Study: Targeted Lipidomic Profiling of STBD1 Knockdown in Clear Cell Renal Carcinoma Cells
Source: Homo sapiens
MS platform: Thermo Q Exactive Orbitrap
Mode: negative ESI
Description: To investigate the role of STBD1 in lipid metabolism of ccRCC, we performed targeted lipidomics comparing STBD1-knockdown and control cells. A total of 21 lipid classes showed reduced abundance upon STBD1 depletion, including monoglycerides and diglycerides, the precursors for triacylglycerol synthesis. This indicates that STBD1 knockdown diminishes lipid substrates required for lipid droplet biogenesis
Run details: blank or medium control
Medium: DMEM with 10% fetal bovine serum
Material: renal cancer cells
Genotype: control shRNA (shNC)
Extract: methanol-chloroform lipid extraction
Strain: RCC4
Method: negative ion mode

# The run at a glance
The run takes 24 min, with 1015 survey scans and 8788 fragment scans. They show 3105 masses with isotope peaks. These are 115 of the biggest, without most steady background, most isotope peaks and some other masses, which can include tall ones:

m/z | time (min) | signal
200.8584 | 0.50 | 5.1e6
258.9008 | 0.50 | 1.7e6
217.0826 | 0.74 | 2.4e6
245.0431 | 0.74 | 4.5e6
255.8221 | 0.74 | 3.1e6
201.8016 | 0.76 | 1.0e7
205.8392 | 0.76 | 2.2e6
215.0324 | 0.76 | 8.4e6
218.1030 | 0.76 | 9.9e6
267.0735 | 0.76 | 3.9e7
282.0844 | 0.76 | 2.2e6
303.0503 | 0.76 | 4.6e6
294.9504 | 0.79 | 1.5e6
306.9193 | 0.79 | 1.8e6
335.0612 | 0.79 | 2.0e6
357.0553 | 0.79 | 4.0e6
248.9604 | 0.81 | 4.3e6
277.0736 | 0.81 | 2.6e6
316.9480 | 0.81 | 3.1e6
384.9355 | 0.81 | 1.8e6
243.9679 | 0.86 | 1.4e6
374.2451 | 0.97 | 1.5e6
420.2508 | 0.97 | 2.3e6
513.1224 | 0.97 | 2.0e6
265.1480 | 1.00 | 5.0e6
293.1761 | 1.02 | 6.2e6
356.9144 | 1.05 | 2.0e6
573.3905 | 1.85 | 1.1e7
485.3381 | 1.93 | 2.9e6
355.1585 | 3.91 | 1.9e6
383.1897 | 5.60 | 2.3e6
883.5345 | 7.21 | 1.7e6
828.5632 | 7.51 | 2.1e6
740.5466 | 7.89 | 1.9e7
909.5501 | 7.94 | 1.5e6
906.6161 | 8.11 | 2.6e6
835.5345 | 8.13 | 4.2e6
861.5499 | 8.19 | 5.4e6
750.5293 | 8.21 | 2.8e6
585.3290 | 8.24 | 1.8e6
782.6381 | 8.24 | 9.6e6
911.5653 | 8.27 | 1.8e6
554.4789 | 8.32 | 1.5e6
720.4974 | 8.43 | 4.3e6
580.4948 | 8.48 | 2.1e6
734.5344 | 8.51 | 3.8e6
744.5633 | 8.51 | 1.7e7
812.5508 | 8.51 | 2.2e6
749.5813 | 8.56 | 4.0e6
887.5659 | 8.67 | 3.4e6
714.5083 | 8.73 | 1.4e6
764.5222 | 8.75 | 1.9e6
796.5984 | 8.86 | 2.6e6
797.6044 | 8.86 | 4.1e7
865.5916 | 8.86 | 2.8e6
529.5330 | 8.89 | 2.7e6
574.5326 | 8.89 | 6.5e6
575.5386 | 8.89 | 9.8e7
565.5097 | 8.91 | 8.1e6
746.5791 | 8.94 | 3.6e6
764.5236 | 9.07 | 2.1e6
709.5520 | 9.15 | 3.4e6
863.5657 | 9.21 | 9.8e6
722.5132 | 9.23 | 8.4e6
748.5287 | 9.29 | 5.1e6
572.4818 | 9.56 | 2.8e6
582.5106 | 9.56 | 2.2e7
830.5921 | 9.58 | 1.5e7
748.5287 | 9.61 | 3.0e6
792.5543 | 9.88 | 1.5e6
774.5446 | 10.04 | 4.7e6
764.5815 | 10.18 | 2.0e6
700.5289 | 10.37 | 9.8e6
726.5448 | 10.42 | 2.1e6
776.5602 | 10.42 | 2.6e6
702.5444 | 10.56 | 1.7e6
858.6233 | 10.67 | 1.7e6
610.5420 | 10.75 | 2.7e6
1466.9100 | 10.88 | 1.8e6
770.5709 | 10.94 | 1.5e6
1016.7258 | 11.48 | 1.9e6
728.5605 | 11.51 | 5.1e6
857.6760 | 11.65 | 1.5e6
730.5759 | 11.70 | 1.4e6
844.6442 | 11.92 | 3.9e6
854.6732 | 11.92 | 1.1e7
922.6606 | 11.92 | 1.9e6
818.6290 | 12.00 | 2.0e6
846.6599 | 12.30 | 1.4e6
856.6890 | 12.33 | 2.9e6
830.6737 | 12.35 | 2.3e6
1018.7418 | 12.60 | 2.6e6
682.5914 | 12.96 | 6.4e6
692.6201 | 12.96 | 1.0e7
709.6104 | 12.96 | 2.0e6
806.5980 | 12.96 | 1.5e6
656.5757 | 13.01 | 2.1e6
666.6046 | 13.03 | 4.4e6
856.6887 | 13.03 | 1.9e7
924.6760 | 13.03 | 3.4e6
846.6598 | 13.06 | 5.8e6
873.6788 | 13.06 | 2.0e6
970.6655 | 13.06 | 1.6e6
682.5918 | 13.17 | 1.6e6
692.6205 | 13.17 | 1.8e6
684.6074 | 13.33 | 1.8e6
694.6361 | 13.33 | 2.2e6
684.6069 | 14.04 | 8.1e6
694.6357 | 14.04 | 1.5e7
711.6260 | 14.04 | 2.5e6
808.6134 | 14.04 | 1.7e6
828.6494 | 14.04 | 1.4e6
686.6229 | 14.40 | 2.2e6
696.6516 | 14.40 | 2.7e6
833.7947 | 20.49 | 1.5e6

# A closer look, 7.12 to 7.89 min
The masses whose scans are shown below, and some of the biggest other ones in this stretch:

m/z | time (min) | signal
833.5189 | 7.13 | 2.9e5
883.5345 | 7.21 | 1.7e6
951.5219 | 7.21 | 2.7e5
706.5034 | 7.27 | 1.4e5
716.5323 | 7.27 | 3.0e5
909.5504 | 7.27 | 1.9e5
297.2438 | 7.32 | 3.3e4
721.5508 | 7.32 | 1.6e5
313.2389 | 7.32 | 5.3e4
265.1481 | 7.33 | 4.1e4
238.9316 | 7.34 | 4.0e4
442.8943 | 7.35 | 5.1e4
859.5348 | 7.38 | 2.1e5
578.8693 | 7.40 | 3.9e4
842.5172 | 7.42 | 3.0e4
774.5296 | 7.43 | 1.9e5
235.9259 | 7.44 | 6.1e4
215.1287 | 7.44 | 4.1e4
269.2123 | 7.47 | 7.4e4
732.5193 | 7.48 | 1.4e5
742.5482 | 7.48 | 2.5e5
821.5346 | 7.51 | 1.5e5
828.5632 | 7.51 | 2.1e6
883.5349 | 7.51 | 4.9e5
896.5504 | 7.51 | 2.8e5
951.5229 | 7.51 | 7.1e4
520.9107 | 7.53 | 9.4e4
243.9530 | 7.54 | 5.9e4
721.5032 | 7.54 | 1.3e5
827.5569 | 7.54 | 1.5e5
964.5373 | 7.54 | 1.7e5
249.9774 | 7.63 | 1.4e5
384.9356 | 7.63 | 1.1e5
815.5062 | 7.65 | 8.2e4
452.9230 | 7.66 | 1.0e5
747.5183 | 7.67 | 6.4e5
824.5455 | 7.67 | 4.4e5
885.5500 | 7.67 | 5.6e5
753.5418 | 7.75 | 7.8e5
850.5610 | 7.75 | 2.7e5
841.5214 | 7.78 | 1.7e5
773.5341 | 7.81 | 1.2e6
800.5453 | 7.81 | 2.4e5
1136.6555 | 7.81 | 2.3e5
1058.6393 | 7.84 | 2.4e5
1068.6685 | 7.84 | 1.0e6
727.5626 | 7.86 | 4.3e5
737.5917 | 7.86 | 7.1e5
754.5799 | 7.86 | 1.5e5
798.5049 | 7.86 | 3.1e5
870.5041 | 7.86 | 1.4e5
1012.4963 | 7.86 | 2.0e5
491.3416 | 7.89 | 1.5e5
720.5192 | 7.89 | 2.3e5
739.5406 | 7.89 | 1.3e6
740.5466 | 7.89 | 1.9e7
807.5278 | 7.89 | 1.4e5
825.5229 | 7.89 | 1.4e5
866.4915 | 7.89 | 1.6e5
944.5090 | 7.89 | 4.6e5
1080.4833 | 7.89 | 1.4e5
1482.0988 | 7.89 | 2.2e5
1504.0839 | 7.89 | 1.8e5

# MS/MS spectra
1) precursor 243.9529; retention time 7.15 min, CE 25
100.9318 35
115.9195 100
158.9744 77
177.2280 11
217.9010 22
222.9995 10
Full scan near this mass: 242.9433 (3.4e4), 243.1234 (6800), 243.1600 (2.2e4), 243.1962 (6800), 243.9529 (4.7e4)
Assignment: Likely inorganic or metal-containing ion.

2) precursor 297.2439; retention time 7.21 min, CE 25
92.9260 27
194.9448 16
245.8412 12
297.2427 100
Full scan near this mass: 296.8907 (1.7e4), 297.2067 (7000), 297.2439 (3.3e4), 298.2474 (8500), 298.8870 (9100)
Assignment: Ion formula probably C18H33O3-.

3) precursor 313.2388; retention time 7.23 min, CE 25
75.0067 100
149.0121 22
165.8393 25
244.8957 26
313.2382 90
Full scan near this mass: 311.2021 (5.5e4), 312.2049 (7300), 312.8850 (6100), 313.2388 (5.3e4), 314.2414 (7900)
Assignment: Ion formula probably C18H33O4-. Some main peaks are unassigned, so the spectrum may be mixed.

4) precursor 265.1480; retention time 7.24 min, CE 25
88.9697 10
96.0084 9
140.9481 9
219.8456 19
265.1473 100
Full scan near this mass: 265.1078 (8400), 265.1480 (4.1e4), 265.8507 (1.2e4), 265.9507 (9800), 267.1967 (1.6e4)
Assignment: Ion formula probably C12H25O4S-.

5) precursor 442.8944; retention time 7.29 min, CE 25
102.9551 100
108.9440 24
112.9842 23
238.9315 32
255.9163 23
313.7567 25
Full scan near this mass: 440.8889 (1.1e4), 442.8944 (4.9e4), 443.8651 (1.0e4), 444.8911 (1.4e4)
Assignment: Likely inorganic or metal-containing ion. A better scan would help confirm this.

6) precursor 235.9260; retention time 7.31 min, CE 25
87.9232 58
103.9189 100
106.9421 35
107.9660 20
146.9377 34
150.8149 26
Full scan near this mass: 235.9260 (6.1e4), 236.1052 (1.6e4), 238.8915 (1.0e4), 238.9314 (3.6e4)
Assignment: Likely inorganic or metal-containing ion.

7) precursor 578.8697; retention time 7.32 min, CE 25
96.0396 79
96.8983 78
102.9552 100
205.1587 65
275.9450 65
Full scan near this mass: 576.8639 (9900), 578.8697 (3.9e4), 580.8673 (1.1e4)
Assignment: Likely inorganic or metal-containing ion.

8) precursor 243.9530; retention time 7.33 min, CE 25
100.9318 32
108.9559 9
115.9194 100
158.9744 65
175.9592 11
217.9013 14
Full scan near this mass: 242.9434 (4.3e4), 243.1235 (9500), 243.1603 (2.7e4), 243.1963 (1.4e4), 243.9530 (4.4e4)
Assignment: Likely inorganic or metal-containing ion.

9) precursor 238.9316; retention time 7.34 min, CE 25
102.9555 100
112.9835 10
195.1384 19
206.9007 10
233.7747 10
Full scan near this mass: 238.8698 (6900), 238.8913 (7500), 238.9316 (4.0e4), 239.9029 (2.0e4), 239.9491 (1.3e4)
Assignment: Likely inorganic or metal-containing ion. A better scan would help confirm this.

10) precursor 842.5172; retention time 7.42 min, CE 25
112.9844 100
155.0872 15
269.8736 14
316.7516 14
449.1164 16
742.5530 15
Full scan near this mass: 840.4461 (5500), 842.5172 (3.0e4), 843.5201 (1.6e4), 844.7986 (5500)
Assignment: Ion formula probably C42H78NNaO12P-. This ion alone may not settle the call.

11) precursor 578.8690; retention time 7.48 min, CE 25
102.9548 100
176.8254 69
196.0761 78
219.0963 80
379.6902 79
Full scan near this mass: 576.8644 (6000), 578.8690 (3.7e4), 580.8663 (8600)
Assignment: Likely inorganic or metal-containing ion.

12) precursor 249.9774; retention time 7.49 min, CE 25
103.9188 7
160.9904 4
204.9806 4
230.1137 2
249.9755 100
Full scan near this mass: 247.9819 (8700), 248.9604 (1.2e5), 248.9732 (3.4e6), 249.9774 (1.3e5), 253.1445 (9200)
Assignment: Likely inorganic or metal-containing ion. A better scan would help confirm this.

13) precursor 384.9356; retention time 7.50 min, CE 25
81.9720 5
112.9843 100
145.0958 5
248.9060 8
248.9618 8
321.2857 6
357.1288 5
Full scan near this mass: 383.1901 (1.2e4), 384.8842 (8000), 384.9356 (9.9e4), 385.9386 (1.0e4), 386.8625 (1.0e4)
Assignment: Likely inorganic or metal-containing ion.

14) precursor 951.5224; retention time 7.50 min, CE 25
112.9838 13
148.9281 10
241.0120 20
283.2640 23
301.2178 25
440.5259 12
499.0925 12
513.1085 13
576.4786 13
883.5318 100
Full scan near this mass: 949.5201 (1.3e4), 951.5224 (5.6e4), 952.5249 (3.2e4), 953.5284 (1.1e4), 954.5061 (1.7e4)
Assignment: Probably PI 38:5, C47H81O13P, as [M-H+HCOONa]-. This ion alone may not settle the call.
Assigned peaks:
301.2178 C20H29O2-
283.2640 C18H35O2-

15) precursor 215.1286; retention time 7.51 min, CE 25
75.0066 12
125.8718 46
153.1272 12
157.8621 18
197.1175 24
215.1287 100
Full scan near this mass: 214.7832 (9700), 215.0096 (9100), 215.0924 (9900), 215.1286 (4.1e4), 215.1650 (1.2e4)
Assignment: C11H19O4-; most likely C11H20O4 as [M-H]-. No structure assigned.

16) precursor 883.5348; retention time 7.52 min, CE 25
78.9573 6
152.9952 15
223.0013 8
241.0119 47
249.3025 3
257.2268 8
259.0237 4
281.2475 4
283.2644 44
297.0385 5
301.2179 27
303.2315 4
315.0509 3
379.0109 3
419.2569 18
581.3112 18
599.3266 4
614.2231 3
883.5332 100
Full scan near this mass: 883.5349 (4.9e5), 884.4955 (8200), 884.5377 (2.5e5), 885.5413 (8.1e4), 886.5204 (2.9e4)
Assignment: Comes out with scan 14, and together they fit one molecule, C47H81O13P, as [M-H+HCOONa]- there and [M-H]- here. Lipid: PI 18:0_20:5 (C47H81O13P, [M-H]-). Double-bond positions are not determined.
Assigned peaks:
883.5332 C47H80O13P- precursor
419.2569 C21H40O6P-
315.0509 C16H11O7-
301.2179 C20H29O2-
297.0385 C9H14O9P-
283.2644 C18H35O2-
257.2268 C19H29-
241.0119 C6H10O8P-
223.0013 C6H8O7P-
152.9952 C3H6O5P-

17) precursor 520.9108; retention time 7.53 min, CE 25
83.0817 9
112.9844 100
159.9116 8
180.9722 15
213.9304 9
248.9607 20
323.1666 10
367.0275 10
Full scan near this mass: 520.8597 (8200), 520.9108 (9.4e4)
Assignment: Likely inorganic or metal-containing ion.

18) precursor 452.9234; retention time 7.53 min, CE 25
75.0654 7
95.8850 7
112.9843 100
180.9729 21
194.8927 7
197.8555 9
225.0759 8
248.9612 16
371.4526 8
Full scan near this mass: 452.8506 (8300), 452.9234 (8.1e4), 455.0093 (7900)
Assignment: Likely inorganic or metal-containing ion.

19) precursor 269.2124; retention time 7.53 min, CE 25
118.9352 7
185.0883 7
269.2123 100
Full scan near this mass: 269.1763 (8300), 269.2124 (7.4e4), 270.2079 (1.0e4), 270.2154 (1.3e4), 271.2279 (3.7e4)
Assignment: The ion is C16H29O3-. A better scan would help confirm this.

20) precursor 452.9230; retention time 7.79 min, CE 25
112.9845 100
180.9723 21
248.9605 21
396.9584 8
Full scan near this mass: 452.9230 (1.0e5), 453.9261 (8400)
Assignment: Likely inorganic or metal-containing ion.

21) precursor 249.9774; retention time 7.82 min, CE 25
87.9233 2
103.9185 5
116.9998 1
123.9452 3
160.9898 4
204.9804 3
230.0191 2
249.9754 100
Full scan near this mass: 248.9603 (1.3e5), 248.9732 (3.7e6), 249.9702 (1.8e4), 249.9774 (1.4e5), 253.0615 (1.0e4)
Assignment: Likely inorganic or metal-containing ion.

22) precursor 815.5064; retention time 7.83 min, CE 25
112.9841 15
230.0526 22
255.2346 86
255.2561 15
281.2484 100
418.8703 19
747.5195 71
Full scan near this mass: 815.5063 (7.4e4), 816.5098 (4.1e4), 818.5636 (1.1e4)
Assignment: Ion formula probably C41H77NaO12P-.
Assigned peaks:
747.5195 C40H76O10P- (CHNaO2 lost)
281.2484 C18H33O2-

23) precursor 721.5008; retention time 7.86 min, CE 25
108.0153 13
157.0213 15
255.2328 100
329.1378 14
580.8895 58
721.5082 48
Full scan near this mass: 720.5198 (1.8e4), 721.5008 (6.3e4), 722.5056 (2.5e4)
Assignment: Ion formula probably C38H74O10P-.
Assigned peaks:
721.5082 C38H74O10P- precursor
329.1378 C12H26O8P-
255.2328 C16H31O2-

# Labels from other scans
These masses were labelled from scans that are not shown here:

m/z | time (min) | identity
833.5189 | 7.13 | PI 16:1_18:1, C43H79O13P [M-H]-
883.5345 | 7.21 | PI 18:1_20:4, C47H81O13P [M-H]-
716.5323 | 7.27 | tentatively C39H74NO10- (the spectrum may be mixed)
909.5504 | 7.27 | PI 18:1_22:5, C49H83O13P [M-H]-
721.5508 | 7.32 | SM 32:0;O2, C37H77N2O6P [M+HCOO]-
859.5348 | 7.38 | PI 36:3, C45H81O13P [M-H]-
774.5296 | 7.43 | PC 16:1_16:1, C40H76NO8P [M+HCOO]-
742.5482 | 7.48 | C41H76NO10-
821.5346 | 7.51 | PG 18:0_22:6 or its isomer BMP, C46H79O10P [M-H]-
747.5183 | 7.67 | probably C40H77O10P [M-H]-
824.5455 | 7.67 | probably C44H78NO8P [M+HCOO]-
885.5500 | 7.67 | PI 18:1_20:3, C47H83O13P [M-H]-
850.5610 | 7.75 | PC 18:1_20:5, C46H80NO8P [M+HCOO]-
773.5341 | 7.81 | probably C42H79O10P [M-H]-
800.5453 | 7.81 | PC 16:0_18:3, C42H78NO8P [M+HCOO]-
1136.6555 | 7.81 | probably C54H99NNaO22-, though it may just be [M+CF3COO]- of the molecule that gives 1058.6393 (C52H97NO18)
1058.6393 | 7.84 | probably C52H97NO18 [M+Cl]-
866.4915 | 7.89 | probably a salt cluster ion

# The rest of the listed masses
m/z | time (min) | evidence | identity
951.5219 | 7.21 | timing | probably [M-H+HCOONa]- of the molecule that gives 883.5345 (PI 18:1_20:4)
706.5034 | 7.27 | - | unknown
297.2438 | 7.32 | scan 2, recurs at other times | tentatively C18H33O3- (perhaps background, or a peak's tail)
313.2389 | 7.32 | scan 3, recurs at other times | tentatively C18H33O4- (the spectrum may be mixed) (perhaps background, or a peak's tail)
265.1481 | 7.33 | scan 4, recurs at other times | tentatively C12H25O4S- (perhaps background, or a peak's tail)
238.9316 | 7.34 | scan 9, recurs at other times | probably an inorganic or metal-containing ion (perhaps background, or a peak's tail)
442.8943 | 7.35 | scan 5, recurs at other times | probably an inorganic or metal-containing ion (perhaps background, or a peak's tail)
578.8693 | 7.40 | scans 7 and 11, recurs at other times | probably an inorganic or metal-containing ion (perhaps background, or a peak's tail)
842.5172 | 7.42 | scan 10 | tentatively C42H78NNaO12P-
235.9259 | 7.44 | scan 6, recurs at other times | probably an inorganic or metal-containing ion (perhaps background, or a peak's tail)
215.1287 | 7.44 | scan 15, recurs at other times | probably C11H20O4 [M-H]- (perhaps background, or a peak's tail)
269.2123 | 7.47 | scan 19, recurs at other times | probably C16H29O3- (perhaps background, or a peak's tail)
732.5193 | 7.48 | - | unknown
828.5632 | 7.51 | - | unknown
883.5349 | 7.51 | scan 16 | PI 18:0_20:5, C47H81O13P [M-H]-
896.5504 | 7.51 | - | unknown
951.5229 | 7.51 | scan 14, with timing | probably [M-H+HCOONa]- of the molecule that gives 883.5349 (PI 18:0_20:5)
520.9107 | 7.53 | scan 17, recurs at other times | probably an inorganic or metal-containing ion (perhaps background, or a peak's tail)
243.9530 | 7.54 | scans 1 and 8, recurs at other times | probably an inorganic or metal-containing ion (perhaps background, or a peak's tail)
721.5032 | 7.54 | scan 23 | tentatively C38H74O10P-
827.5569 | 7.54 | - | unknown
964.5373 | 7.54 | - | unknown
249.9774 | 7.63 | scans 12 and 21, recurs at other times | probably an inorganic or metal-containing ion (perhaps background, or a peak's tail)
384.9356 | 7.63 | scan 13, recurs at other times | probably an inorganic or metal-containing ion (perhaps background, or a peak's tail)
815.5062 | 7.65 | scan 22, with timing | probably [M-H+HCOONa]- of the molecule that gives 747.5183 (C40H77O10P)
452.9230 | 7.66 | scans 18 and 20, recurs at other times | probably an inorganic or metal-containing ion (perhaps background, or a peak's tail)
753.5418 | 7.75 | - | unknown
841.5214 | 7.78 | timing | probably [M-H+HCOONa]- of the molecule that gives 773.5341 (C42H79O10P)
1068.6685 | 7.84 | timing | probably [M+HCOO]- of the molecule that gives 1058.6393 (C52H97NO18)
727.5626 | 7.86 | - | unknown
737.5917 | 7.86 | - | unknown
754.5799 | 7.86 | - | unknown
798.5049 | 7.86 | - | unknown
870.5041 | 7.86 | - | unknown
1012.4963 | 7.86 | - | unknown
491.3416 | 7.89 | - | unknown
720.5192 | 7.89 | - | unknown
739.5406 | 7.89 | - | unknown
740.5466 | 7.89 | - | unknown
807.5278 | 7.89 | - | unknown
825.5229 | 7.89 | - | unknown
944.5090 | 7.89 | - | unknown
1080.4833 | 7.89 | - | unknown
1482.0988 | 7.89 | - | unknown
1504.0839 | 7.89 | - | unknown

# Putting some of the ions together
- At 7.21 min, 2 masses probably come from one molecule, PI 18:1_20:4 (C47H81O13P): 883.5345 [M-H]- and 951.5219 [M-H+HCOONa]-.
- At 7.51 min, 2 masses probably come from one molecule, PI 18:0_20:5 (C47H81O13P): 883.5349 [M-H]- and 951.5229 [M-H+HCOONa]-.
- At 7.67 min, 2 masses probably come from one molecule, C40H77O10P: 747.5183 [M-H]- and 815.5062 [M-H+HCOONa]-.
- At 7.81 min, 2 masses probably come from one molecule, C42H79O10P: 773.5341 [M-H]- and 841.5214 [M-H+HCOONa]-.
- At 7.84 min, 2 masses probably come from one molecule, C52H97NO18: 1058.6393 [M+Cl]- and 1068.6685 [M+HCOO]-.